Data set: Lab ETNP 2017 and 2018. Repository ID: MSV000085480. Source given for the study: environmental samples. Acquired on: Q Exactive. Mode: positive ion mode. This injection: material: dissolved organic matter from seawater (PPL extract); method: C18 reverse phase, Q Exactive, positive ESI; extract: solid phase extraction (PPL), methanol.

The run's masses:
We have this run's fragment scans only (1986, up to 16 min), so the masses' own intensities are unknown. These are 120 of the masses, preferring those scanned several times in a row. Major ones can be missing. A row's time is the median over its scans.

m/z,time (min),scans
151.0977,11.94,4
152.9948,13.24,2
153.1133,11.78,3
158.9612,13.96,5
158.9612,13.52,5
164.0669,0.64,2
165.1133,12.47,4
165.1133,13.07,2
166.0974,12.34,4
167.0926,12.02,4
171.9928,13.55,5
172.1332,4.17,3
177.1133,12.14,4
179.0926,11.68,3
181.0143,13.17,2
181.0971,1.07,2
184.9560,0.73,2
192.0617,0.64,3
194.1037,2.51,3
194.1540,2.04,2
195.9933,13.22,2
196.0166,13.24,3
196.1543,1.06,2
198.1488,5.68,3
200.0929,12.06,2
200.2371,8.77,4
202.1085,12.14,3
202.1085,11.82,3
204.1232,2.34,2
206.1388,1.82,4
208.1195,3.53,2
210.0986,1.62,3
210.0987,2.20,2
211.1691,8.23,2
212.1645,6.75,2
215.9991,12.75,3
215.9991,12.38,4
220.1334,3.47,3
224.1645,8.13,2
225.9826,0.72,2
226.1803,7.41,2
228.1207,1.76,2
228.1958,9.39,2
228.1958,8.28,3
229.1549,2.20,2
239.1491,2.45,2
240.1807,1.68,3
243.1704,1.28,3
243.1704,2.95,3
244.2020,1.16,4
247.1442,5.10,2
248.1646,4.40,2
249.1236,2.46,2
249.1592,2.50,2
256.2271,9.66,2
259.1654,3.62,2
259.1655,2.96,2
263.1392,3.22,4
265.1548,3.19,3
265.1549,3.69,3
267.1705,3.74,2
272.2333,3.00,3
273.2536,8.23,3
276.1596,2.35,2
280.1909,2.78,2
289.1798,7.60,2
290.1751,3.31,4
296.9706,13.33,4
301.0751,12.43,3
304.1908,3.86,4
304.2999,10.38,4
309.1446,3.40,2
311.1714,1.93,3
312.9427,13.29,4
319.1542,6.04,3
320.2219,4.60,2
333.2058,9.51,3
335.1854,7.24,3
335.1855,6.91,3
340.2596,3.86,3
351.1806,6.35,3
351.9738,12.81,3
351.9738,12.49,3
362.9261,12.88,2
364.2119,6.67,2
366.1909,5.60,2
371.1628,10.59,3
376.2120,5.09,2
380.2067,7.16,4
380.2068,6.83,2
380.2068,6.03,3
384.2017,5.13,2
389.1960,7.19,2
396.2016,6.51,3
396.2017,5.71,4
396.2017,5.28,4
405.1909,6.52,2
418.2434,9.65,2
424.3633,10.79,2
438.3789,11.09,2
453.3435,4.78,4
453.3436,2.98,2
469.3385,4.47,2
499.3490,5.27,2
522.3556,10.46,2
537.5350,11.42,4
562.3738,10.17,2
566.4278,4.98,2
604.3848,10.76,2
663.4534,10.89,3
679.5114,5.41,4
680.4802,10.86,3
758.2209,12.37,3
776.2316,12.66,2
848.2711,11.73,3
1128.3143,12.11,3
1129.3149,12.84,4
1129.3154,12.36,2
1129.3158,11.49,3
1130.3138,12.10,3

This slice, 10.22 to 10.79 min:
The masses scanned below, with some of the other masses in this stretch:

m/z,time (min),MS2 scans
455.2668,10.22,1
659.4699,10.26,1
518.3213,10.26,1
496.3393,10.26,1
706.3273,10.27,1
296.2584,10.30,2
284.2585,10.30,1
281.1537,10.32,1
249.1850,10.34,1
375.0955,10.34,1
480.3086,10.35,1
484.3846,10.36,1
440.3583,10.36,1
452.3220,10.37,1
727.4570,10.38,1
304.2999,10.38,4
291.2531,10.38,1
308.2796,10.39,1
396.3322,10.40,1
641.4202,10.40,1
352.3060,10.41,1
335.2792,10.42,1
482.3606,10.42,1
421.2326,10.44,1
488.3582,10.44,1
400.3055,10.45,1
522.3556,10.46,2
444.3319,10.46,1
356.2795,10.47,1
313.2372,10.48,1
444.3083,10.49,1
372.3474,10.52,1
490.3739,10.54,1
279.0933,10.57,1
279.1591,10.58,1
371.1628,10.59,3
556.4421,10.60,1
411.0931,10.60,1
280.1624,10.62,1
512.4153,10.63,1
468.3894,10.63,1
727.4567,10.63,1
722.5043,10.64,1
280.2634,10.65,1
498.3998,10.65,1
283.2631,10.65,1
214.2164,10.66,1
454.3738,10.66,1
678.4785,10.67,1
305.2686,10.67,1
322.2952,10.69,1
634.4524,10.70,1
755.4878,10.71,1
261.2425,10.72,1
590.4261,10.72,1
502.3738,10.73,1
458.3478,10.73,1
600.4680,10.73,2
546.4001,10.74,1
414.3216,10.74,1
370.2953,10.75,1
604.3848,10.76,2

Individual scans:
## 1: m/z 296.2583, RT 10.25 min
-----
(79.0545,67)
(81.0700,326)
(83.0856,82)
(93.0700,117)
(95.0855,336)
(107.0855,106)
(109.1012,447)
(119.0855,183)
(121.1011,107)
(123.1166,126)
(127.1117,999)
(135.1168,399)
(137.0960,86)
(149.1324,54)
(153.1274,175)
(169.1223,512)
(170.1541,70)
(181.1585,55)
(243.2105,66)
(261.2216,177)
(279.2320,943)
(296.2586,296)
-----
Composition C18H34NO2+; not identified further.
Fragment ions:
  79.0545 C6H7+
  81.0700 C6H9+
  83.0856 C6H11+
  93.0700 C7H9+
  95.0855 C7H11+
  107.0855 C8H11+
  109.1012 C8H13+
  119.0855 C9H11+
  121.1011 C9H13+
  123.1166 C9H15+
  127.1117 C8H15O+
  135.1168 C10H15+
  137.0960 C9H13O+
  149.1324 C11H17+
  153.1274 C10H17O+
  169.1223 C10H17O2+
  170.1541 C10H20NO+
  181.1585 C12H21O+
  243.2105 C18H27+ loss of 2 H2O + NH3
  261.2216 C18H29O+ loss of H2O + NH3
  279.2320 C18H31O2+ loss of NH3
  296.2586 C18H34NO2+ (precursor)

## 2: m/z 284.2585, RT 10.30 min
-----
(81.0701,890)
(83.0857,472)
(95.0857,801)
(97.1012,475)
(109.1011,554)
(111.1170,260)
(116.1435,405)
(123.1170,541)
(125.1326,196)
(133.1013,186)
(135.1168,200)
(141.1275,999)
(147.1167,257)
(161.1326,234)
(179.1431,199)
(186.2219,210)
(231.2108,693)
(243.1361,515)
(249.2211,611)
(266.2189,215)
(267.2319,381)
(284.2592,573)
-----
Composition C17H34NO2+; not identified further.
Fragment ions:
  81.0701 C6H9+
  83.0857 C6H11+
  95.0857 C7H11+
  97.1012 C7H13+
  109.1011 C8H13+
  111.1170 C8H15+
  116.1435 C7H18N+
  123.1170 C9H15+
  125.1326 C9H17+
  133.1013 C10H13+
  135.1168 C10H15+
  141.1275 C9H17O+
  147.1167 C11H15+
  186.2219 C12H28N+ loss of C5H6O2
  231.2108 C17H27+ loss of 2 H2O + NH3
  249.2211 C17H29O+ loss of H2O + NH3
  267.2319 C17H31O2+ loss of NH3
  284.2592 C17H34NO2+ (precursor)

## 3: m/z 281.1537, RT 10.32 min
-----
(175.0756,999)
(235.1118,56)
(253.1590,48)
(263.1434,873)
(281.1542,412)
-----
Likely formula C19H20O2 ([M+H]+, ion C19H21O2+).
Fragment ions:
  175.0756 C11H11O2+
  235.1118 C17H15O+ loss of C2H6O
  253.1590 C18H21O+ loss of CO
  263.1434 C19H19O+ loss of H2O
  281.1542 C19H21O2+ (precursor)

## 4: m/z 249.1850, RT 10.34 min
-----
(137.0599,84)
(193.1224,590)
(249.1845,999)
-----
Composition C16H25O2+; not identified further.
Fragment ions:
  137.0599 C8H9O2+
  193.1224 C12H17O2+ loss of C4H8
  249.1845 C16H25O2+ (precursor)

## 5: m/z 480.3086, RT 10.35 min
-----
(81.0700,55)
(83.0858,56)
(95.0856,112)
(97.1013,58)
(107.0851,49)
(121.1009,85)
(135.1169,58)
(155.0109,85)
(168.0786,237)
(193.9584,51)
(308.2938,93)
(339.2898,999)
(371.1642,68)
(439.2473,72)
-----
Fragments are those of a lysophosphatidylethanolamine. Mass fits LPE 18:1, C23H46NO7P, as [M+H]+. Double-bond position and branching are not determined.
Fragment ions:
  81.0700 C6H9+
  83.0858 C6H11+
  95.0856 C7H11+
  97.1013 C7H13+
  107.0851 C8H11+
  121.1009 C9H13+
  135.1169 C10H15+
  155.0109 C3H8O5P+
  168.0786 C5H15NO3P+
  308.2938 C20H38NO+
  339.2898 C21H39O3+

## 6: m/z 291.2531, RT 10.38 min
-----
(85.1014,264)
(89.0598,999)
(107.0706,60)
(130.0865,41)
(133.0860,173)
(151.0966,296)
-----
Composition C16H35O4+; not identified further. Likely class: Organooxygen compounds.
Fragment ions:
  85.1014 C6H13+
  107.0706 C4H11O3+
  151.0966 C6H15O4+

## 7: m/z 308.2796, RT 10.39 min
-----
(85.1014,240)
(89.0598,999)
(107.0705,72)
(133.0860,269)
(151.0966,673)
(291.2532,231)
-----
Tentatively 2-[2-(2-decoxyethoxy)ethoxy]ethanol, CCCCCCCCCCOCCOCCOCCO or a related isomer (C16H34O4, [M+NH4]+).
Fragment ions:
  85.1014 C6H13+
  107.0705 C4H11O3+
  151.0966 C6H15O4+
  291.2532 C16H35O4+ loss of NH3

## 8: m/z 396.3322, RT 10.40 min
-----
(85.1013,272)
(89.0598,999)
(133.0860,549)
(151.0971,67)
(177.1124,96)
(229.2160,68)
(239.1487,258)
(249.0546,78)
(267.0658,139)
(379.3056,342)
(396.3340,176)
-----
Likely formula C20H42O6 ([M+NH4]+, ion C20H46NO6+). Likely class: Organooxygen compounds.
Possible structures for C20H42O6 [M+NH4]+ (probability):
  2-[2-[2-[2-(2-decoxyethoxy)ethoxy]ethoxy]ethoxy]ethanol, CCCCCCCCCCOCCOCCOCCOCCOCCO 0.52
  CCCCC(C)CCCCOCCOCCOCCOCCOCCO 0.06
  CCCCCCC(C)CCOCCOCCOCCOCCOCCO 0.05
  CC(C)CCCCCCCOCCOCCOCCOCCOCCO 0.04
  CCCCCC(C)CCCOCCOCCOCCOCCOCCO 0.04
  something else 0.29
Fragment ions:
  85.1013 C6H13+
  89.0598 C4H9O2+
  133.0860 C6H13O3+
  151.0971 C6H15O4+
  177.1124 C8H17O4+
  239.1487 C10H23O6+
  379.3056 C20H43O6+ loss of NH3
  396.3340 C20H46NO6+ (precursor)

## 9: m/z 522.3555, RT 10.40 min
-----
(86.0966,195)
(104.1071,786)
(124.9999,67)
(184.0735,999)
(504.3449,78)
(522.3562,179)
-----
Lipid: LPC 18:1 (C26H52NO7P, [M+H]+).
Fragment ions:
  86.0966 C5H12N+
  104.1071 C5H14NO+
  124.9999 C2H6O4P+
  184.0735 C5H15NO4P+
  504.3449 C26H51NO6P+ loss of H2O
  522.3562 C26H53NO7P+ (precursor)

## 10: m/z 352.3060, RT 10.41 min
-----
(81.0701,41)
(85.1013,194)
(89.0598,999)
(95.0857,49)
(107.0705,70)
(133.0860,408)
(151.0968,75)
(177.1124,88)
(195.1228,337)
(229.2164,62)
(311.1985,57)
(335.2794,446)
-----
Likely formula C18H38O5 ([M+NH4]+, ion C18H42NO5+). Likely class: Organooxygen compounds.
Possible structures for C18H38O5 [M+NH4]+ (probability):
  2-[2-[2-(2-decoxyethoxy)ethoxy]ethoxy]ethanol, CCCCCCCCCCOCCOCCOCCOCCO 0.37
  2-[2-[2-[2-(8-methylnonoxy)ethoxy]ethoxy]ethoxy]ethanol, CC(C)CCCCCCCOCCOCCOCCOCCO 0.05
  something else 0.58
Fragment ions:
  81.0701 C6H9+
  85.1013 C6H13+
  95.0857 C7H11+
  107.0705 C4H11O3+
  151.0968 C6H15O4+
  195.1228 C8H19O5+
  335.2794 C18H39O5+ loss of NH3

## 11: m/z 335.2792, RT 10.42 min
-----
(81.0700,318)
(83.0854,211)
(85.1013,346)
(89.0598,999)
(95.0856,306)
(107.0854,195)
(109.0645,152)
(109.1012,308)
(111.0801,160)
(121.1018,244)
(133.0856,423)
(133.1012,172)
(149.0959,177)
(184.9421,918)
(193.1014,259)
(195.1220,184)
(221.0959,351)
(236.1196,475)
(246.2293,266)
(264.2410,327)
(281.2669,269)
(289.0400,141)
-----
Comes out with scan 10, and together they fit one molecule, C18H38O5, as [M+NH4]+ there and [M+H]+ here. Tentatively 2-[2-[2-(2-decoxyethoxy)ethoxy]ethoxy]ethanol, CCCCCCCCCCOCCOCCOCCOCCO or a related isomer (C18H38O5, [M+H]+).
Possible structures for C18H38O5 [M+H]+ (probability):
  2-[2-[2-(2-decoxyethoxy)ethoxy]ethoxy]ethanol, CCCCCCCCCCOCCOCCOCCOCCO 0.32
  something else 0.68
Fragment ions:
  81.0700 C6H9+
  83.0854 C6H11+
  85.1013 C6H13+
  95.0856 C7H11+
  107.0854 C8H11+
  109.0645 C7H9O+
  109.1012 C8H13+
  111.0801 C7H11O+
  121.1018 C9H13+
  133.1012 C10H13+
  149.0959 C10H13O+
  195.1220 C8H19O5+

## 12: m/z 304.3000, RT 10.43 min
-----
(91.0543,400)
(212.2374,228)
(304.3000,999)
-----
Composition C21H38N+; not identified further. Likely class: Benzene and substituted derivatives.
Fragment ions:
  91.0543 C7H7+
  212.2374 C14H30N+ loss of C7H8
  304.3000 C21H38N+ (precursor)

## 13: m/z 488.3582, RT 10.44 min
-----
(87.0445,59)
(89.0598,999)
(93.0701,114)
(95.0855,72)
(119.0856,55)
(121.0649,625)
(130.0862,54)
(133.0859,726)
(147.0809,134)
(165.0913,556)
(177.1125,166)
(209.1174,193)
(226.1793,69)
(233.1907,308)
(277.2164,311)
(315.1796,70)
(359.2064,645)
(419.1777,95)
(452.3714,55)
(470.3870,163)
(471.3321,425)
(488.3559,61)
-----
Composition C26H50NO7+; not identified further.
Fragment ions:
  87.0445 C4H7O2+
  93.0701 C7H9+
  95.0855 C7H11+
  119.0856 C9H11+
  121.0649 C8H9O+
  147.0809 C10H11O+
  165.0913 C10H13O2+
  209.1174 C12H17O3+
  226.1793 C13H24NO2+
  233.1907 C16H25O+
  315.1796 C16H27O6+
  359.2064 C18H31O7+
  471.3321 C26H47O7+ loss of NH3
  488.3559 C26H50NO7+ (precursor)

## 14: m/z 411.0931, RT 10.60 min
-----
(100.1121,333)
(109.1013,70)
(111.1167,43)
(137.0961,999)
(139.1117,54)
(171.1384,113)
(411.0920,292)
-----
Low-mass fragments fit 171.1384 C10H19O2+, 139.1117 C9H15O+, 137.0961 C9H13O+, 109.1013 C8H13+, 100.1121 C6H14N+. Ranked ion formulas (unconfirmed): C22H20ClN2O2S+, score 0.42; C16H21ClN2NaO7+, score 0.09. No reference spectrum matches.

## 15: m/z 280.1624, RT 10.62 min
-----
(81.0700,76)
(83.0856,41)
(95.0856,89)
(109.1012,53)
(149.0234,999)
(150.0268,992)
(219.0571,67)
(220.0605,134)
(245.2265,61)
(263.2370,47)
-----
Composition C16H23O4+; not identified further. What was isolated is the M+1 isotope of that ion.

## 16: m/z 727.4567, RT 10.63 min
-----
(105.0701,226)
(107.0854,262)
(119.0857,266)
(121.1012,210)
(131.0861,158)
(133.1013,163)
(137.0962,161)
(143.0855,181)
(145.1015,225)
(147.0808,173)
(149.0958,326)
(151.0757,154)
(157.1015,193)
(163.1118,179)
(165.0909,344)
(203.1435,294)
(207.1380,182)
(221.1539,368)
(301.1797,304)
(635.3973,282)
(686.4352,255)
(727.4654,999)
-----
Ranked ion formulas (unconfirmed): C46H63O7+, score 0.64. The first would be C46H62O7 as [M+H]+. Assuming C46H63O7+: peaks explained: 301.1797 C19H25O3+, 221.1539 C14H21O2+, 207.1380 C13H19O2+, 203.1435 C14H19O+, 165.0909 C10H13O2+, 163.1118 C11H15O+, 157.1015 C12H13+, 151.0757 C9H11O2+, 149.0958 C10H13O+, 147.0808 C10H11O+, 145.1015 C11H13+, 143.0855 C11H11+, 137.0962 C9H13O+, 133.1013 C10H13+, 131.0861 C10H11+, 121.1012 C9H13+, 119.0857 C9H11+, 107.0854 C8H11+, 105.0701 C8H9+. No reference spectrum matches.

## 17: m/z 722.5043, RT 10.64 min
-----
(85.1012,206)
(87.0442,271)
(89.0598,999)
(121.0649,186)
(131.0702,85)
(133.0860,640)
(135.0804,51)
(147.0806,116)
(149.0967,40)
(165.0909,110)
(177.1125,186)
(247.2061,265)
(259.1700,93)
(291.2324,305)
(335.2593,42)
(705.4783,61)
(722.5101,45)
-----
Tentatively CCCCCCCCCc1ccc(OCCOCCOCCOCCOCCOCCOCCOCCOCCOCCOCCO)cc1 or a related isomer (C37H68O12, [M+NH4]+). Likely class: Phenol ethers.
Possible structures for C37H68O12 [M+NH4]+ (probability):
  CCCCCCCCCc1ccc(OCCOCCOCCOCCOCCOCCOCCOCCOCCOCCOCCO)cc1 0.34
  CCCCCCC(C)(C)c1ccc(OCCOCCOCCOCCOCCOCCOCCOCCOCCOCCOCCO)cc1 0.09
  CCC(C)CCC(CC)c1ccc(OCCOCCOCCOCCOCCOCCOCCOCCOCCOCCOCCO)cc1 0.04
  something else 0.53
Fragment ions:
  85.1012 C6H13+
  87.0442 C4H7O2+
  89.0598 C4H9O2+
  121.0649 C8H9O+
  131.0702 C6H11O3+
  133.0860 C6H13O3+
  135.0804 C9H11O+
  147.0806 C10H11O+
  149.0967 C10H13O+
  165.0909 C10H13O2+
  177.1125 C8H17O4+
  247.2061 C17H27O+
  259.1700 C17H23O2+
  291.2324 C19H31O2+
  335.2593 C21H35O3+
  705.4783 C37H69O12+ loss of NH3
  722.5101 C37H72NO12+ (precursor)

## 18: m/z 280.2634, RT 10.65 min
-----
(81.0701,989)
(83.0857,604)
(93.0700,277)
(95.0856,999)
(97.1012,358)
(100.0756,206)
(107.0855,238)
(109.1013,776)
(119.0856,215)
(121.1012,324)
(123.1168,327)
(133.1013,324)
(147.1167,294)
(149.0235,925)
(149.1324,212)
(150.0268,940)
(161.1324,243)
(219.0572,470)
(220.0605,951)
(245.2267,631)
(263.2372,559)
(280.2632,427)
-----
Likely the lipid FA 18:2 amide (C18H33NO, [M+H]+).
Fragment ions:
  81.0701 C6H9+
  83.0857 C6H11+
  93.0700 C7H9+
  95.0856 C7H11+
  97.1012 C7H13+
  100.0756 C5H10NO+
  107.0855 C8H11+
  109.1013 C8H13+
  119.0856 C9H11+
  121.1012 C9H13+
  123.1168 C9H15+
  133.1013 C10H13+
  147.1167 C11H15+
  149.1324 C11H17+
  245.2267 C18H29+ loss of H2O + NH3
  263.2372 C18H31O+ loss of NH3
  280.2632 C18H34NO+ (precursor)

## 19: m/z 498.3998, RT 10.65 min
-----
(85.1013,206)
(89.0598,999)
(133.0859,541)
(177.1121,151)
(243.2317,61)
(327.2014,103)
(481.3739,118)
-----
Tentatively CCCCCCCCCCCOCCOCCOCCOCCOCCOCCOCCO or a related isomer (C25H52O8, [M+NH4]+).
Fragment ions:
  85.1013 C6H13+
  89.0598 C4H9O2+
  133.0859 C6H13O3+
  177.1121 C8H17O4+
  243.2317 C15H31O2+
  327.2014 C14H31O8+
  481.3739 C25H53O8+ loss of NH3

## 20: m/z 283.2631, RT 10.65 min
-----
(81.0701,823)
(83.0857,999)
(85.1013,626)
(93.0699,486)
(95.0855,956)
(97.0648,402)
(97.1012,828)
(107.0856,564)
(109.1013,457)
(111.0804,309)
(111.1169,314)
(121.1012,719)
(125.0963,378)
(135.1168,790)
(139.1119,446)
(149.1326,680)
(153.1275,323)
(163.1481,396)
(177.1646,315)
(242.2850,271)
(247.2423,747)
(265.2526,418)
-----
[M+H]+ of C18H34O2. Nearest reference: FA 18:1; the fit is partial.
Fragment ions:
  81.0701 C6H9+
  83.0857 C6H11+
  85.1013 C6H13+
  93.0699 C7H9+
  95.0855 C7H11+
  97.0648 C6H9O+
  97.1012 C7H13+
  107.0856 C8H11+
  109.1013 C8H13+
  111.0804 C7H11O+
  111.1169 C8H15+
  121.1012 C9H13+
  125.0963 C8H13O+
  135.1168 C10H15+
  139.1119 C9H15O+
  149.1326 C11H17+
  247.2423 C18H31+ loss of 2 H2O
  265.2526 C18H33O+ loss of H2O

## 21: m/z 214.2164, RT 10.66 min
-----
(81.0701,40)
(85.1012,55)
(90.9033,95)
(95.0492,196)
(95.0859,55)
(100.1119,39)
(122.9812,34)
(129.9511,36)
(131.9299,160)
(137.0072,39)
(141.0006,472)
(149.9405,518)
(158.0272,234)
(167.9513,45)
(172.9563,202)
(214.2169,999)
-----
Ion formula probably C13H28NO+.

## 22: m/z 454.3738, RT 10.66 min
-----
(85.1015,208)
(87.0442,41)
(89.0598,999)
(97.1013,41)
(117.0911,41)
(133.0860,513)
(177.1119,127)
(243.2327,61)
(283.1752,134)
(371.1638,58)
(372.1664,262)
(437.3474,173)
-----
Tentatively CCCCCCCCCCCOCCOCCOCCOCCOCCOCCO or a related isomer (C23H48O7, [M+NH4]+). Likely class: Organooxygen compounds.
Fragment ions:
  85.1015 C6H13+
  87.0442 C4H7O2+
  89.0598 C4H9O2+
  97.1013 C7H13+
  117.0911 C6H13O2+
  133.0860 C6H13O3+
  177.1119 C8H17O4+
  243.2327 C15H31O2+
  283.1752 C12H27O7+
  437.3474 C23H49O7+ loss of NH3

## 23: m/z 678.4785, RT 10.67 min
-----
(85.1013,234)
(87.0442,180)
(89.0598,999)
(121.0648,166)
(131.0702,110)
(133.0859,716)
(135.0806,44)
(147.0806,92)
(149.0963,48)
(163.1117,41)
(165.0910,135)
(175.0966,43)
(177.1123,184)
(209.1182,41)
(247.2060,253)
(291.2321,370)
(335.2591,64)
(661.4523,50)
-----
Tentatively CCCCCCCCCc1ccc(OCCOCCOCCOCCOCCOCCOCCOCCOCCOCCO)cc1 or a related isomer (C35H64O11, [M+NH4]+).
Possible structures for C35H64O11 [M+NH4]+ (probability):
  CCCCCCCCCc1ccc(OCCOCCOCCOCCOCCOCCOCCOCCOCCOCCO)cc1 0.18
  CCCCCCC(C)(C)c1ccc(OCCOCCOCCOCCOCCOCCOCCOCCOCCOCCO)cc1 0.14
  CC(C)CC(C)CC(C)c1ccc(OCCOCCOCCOCCOCCOCCOCCOCCOCCOCCO)cc1 0.06
  something else 0.62
Fragment ions:
  85.1013 C6H13+
  87.0442 C4H7O2+
  89.0598 C4H9O2+
  121.0648 C8H9O+
  131.0702 C6H11O3+
  133.0859 C6H13O3+
  135.0806 C9H11O+
  147.0806 C10H11O+
  149.0963 C10H13O+
  163.1117 C11H15O+
  165.0910 C10H13O2+
  175.0966 C8H15O4+
  177.1123 C8H17O4+
  209.1182 C12H17O3+
  247.2060 C17H27O+
  291.2321 C19H31O2+
  335.2591 C21H35O3+
  661.4523 C35H65O11+ loss of NH3

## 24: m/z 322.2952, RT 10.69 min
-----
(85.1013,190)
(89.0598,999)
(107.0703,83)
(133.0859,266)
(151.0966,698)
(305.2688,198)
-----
Tentatively 2-[2-(2-undecoxyethoxy)ethoxy]ethanol, CCCCCCCCCCCOCCOCCOCCO or a related isomer (C17H36O4, [M+NH4]+).
Fragment ions:
  85.1013 C6H13+
  107.0703 C4H11O3+
  151.0966 C6H15O4+
  305.2688 C17H37O4+ loss of NH3

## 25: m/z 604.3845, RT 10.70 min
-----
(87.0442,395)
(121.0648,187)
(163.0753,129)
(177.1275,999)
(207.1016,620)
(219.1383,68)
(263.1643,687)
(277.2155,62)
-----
[M+NH4]+ of C34H50O8, probably Cc1cc(CCC(=O)OCCOCCOCCOC(=O)CCc2cc(C)c(O)c(C(C)(C)C)c2)cc(C(C)(C)C)c1O.
Possible structures for C34H50O8 [M+NH4]+ (probability):
  Cc1cc(CCC(=O)OCCOCCOCCOC(=O)CCc2cc(C)c(O)c(C(C)(C)C)c2)cc(C(C)(C)C)c1O 0.84
  something else 0.16
Fragment ions:
  87.0442 C4H7O2+
  121.0648 C8H9O+
  163.0753 C10H11O2+
  177.1275 C12H17O+ from *Cc1cc(C)c(O)c(C(C)(C)C)c1
  207.1016 C12H15O3+
  219.1383 C14H19O2+ from *C(=O)CCc1cc(C)c(O)c(C(C)(C)C)c1
  263.1643 C16H23O3+ from *CCOC(=O)CCc1cc(C)c(O)c(C(C)(C)C)c1
  277.2155 C18H29O2+

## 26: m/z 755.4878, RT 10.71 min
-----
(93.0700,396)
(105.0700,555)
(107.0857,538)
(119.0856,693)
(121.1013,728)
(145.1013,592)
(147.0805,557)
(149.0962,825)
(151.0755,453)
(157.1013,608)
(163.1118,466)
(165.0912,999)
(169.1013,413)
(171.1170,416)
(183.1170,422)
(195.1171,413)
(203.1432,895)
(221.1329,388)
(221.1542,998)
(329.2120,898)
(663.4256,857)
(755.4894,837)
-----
Ranked ion formulas (unconfirmed): C48H67O7+, score 0.68; C41H72O10P+, score 0.10. The first would be C48H66O7 as [M+H]+. Assuming C48H67O7+: fragment formulas: 663.4256 C41H59O7+, 329.2120 C21H29O3+, 221.1542 C14H21O2+, 221.1329 C17H17+, 203.1432 C14H19O+, 195.1171 C15H15+, 183.1170 C14H15+, 171.1170 C13H15+, 169.1013 C13H13+, 165.0912 C10H13O2+, 163.1118 C11H15O+, 157.1013 C12H13+, 151.0755 C9H11O2+, 149.0962 C10H13O+, 147.0805 C10H11O+, 145.1013 C11H13+, 121.1013 C9H13+, 119.0856 C9H11+, 107.0857 C8H11+, 105.0700 C8H9+, 93.0700 C7H9+. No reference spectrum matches.

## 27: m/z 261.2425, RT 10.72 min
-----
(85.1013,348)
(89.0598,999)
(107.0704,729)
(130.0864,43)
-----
Likely 2-(2-undecoxyethoxy)ethanol, CCCCCCCCCCCOCCOCCO or a close isomer (C15H32O3, [M+H]+).
Fragment ions:
  85.1013 C6H13+
  107.0704 C4H11O3+

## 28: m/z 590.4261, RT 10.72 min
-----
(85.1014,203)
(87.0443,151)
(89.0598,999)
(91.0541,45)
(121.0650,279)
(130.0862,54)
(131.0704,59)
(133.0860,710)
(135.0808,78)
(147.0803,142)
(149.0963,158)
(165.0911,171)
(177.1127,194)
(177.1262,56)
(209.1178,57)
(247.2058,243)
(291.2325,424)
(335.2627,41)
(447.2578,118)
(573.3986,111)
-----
Composition C31H60NO9+; not identified further.
Fragment ions:
  85.1014 C6H13+
  87.0443 C4H7O2+
  91.0541 C7H7+
  121.0650 C8H9O+
  131.0704 C6H11O3+
  135.0808 C9H11O+
  147.0803 C10H11O+
  149.0963 C10H13O+
  165.0911 C10H13O2+
  209.1178 C12H17O3+
  247.2058 C17H27O+
  291.2325 C19H31O2+
  447.2578 C22H39O9+
  573.3986 C31H57O9+ loss of NH3

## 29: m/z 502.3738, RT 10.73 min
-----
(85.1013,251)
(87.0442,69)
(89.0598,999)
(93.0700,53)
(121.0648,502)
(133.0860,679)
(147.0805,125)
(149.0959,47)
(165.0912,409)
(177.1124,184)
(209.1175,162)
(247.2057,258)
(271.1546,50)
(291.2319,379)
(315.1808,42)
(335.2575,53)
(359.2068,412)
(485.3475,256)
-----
Likely formula C27H48O7 ([M+NH4]+, ion C27H52NO7+).
Possible structures for C27H48O7 [M+NH4]+ (probability):
  CCCCCCC(C)(C)c1ccc(OCCOCCOCCOCCOCCOCCO)cc1 0.21
  CCCCCCCCCc1ccc(OCCOCCOCCOCCOCCOCCO)cc1 0.14
  something else 0.65
Fragment ions:
  85.1013 C6H13+
  87.0442 C4H7O2+
  93.0700 C7H9+
  121.0648 C8H9O+
  147.0805 C10H11O+
  149.0959 C10H13O+
  165.0912 C10H13O2+
  209.1175 C12H17O3+
  247.2057 C17H27O+
  271.1546 C14H23O5+
  315.1808 C16H27O6+
  359.2068 C18H31O7+
  485.3475 C27H49O7+ loss of NH3

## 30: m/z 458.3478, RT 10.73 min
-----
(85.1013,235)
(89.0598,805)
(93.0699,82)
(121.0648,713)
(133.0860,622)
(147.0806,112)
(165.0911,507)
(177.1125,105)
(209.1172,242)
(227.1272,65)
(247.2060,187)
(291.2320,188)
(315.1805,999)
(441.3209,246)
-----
Likely formula C25H44O6 ([M+NH4]+, ion C25H48NO6+).
Possible structures for C25H44O6 [M+NH4]+ (probability):
  CCCCCCC(C)(C)c1ccc(OCCOCCOCCOCCOCCO)cc1 0.28
  CCCCCCCCCc1ccc(OCCOCCOCCOCCOCCO)cc1 0.14
  something else 0.58
Fragment ions:
  85.1013 C6H13+
  93.0699 C7H9+
  121.0648 C8H9O+
  147.0806 C10H11O+
  165.0911 C10H13O2+
  209.1172 C12H17O3+
  227.1272 C12H19O4+
  247.2060 C17H27O+
  315.1805 C16H27O6+
  441.3209 C25H45O6+ loss of NH3

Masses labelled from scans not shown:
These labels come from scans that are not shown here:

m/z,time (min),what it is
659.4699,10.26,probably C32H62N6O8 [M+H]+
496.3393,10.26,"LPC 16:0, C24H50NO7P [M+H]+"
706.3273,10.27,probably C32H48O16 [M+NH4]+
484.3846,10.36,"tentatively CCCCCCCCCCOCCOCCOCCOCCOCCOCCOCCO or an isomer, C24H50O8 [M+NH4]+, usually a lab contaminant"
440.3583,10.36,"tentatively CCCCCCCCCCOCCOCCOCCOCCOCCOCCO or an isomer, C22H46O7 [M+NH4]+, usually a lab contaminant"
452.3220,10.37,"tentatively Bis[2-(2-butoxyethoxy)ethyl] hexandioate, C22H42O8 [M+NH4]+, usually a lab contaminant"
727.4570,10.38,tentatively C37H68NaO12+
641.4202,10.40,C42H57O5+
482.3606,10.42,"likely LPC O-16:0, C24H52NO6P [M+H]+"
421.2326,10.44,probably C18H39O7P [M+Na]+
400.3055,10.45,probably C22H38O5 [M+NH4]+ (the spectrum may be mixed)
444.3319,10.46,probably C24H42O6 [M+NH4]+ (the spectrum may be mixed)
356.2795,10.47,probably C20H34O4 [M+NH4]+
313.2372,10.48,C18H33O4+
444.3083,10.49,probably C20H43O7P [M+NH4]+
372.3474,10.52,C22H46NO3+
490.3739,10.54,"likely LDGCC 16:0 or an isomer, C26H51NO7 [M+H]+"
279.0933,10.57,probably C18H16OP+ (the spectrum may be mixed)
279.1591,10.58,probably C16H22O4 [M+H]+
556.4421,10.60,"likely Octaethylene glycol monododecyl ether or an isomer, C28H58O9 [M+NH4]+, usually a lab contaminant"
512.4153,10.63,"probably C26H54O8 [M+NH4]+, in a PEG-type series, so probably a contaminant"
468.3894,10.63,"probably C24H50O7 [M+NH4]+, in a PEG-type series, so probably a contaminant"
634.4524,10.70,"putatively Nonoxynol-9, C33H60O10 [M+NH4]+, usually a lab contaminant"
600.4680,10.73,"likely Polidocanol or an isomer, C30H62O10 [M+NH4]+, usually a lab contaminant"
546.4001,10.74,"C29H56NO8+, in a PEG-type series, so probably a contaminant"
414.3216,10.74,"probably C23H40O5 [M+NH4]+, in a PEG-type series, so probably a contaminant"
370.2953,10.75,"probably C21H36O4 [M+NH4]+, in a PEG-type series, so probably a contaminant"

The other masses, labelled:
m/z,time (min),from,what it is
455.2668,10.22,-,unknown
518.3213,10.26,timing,probably [M+Na]+ of the molecule that gives 496.3393 (LPC 16:0)
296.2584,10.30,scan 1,C18H34NO2+
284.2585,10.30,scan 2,C17H34NO2+
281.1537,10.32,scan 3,probably C19H20O2 [M+H]+
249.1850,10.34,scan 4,C16H25O2+
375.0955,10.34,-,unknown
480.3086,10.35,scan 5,"LPE 18:1, C23H46NO7P [M+H]+"
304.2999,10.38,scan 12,C21H38N+
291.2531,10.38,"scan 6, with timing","probably [M+H]+ of the molecule that gives 308.2796 (tentatively 2-[2-(2-decoxyethoxy)ethoxy]ethanol or an isomer), usually a lab contaminant"
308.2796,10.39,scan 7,"tentatively 2-[2-(2-decoxyethoxy)ethoxy]ethanol or an isomer, C16H34O4 [M+NH4]+, usually a lab contaminant"
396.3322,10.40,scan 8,"probably C20H42O6 [M+NH4]+, in a PEG-type series, so probably a contaminant"
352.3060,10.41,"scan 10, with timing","probably [M+NH4]+ of the molecule that gives 335.2792 (C18H38O5), usually a lab contaminant"
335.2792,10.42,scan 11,"tentatively 2-[2-[2-(2-decoxyethoxy)ethoxy]ethoxy]ethanol or an isomer, C18H38O5 [M+H]+, usually a lab contaminant"
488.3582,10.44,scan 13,C26H50NO7+
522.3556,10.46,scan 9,"LPC 18:1, C26H52NO7P [M+H]+"
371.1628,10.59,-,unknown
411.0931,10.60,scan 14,unknown
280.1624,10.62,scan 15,perhaps an isotope peak of C16H23O4+
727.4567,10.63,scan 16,unknown
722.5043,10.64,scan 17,"tentatively CCCCCCCCCc1ccc(OCCOCCOCCOCCOCCOCCOCCOCCOCCOCCOCCO)cc1 or an isomer, C37H68O12 [M+NH4]+, usually a lab contaminant"
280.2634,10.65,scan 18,"likely FA 18:2 amide, C18H33NO [M+H]+"
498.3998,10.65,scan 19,"tentatively CCCCCCCCCCCOCCOCCOCCOCCOCCOCCOCCO or an isomer, C25H52O8 [M+NH4]+, usually a lab contaminant"
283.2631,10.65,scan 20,"tentatively FA 18:1 or an isomer, C18H34O2 [M+H]+"
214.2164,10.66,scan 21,tentatively C13H28NO+
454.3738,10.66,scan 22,"tentatively CCCCCCCCCCCOCCOCCOCCOCCOCCOCCO or an isomer, C23H48O7 [M+NH4]+, usually a lab contaminant"
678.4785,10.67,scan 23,"tentatively CCCCCCCCCc1ccc(OCCOCCOCCOCCOCCOCCOCCOCCOCCOCCO)cc1 or an isomer, C35H64O11 [M+NH4]+, usually a lab contaminant"
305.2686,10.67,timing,"probably [M+H]+ of the molecule that gives 322.2952 (tentatively 2-[2-(2-undecoxyethoxy)ethoxy]ethanol or an isomer), usually a lab contaminant"
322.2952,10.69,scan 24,"tentatively 2-[2-(2-undecoxyethoxy)ethoxy]ethanol or an isomer, C17H36O4 [M+NH4]+, usually a lab contaminant"
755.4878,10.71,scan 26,unknown
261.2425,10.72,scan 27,"likely 2-(2-undecoxyethoxy)ethanol or an isomer, C15H32O3 [M+H]+, usually a lab contaminant"
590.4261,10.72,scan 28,"C31H60NO9+, in a PEG-type series, so probably a contaminant"
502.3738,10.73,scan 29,"probably C27H48O7 [M+NH4]+, in a PEG-type series, so probably a contaminant"
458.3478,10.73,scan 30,"probably C25H44O6 [M+NH4]+, in a PEG-type series, so probably a contaminant"
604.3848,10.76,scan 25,"likely Cc1cc(CCC(=O)OCCOCCOCCOC(=O)CCc2cc(C)c(O)c(C(C)(C)C)c2)cc(C(C)(C)C)c1O, C34H50O8 [M+NH4]+, usually a lab contaminant"

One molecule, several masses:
- At 10.26 min, 2 masses probably come from one molecule, LPC 16:0 (C24H50NO7P): 496.3393 [M+H]+ and 518.3213 [M+Na]+.
- At 10.39 min, 2 masses probably come from one molecule, tentatively 2-[2-(2-decoxyethoxy)ethoxy]ethanol or an isomer (C16H34O4), usually a lab contaminant: 308.2796 [M+NH4]+ and 291.2531 [M+H]+.
- At 10.42 min, 2 masses probably come from one molecule, tentatively 2-[2-[2-(2-decoxyethoxy)ethoxy]ethoxy]ethanol or an isomer (C18H38O5), usually a lab contaminant: 335.2792 [M+H]+ and 352.3060 [M+NH4]+.
- At 10.69 min, 2 masses probably come from one molecule, tentatively 2-[2-(2-undecoxyethoxy)ethoxy]ethanol or an isomer (C17H36O4), usually a lab contaminant: 322.2952 [M+NH4]+ and 305.2686 [M+H]+.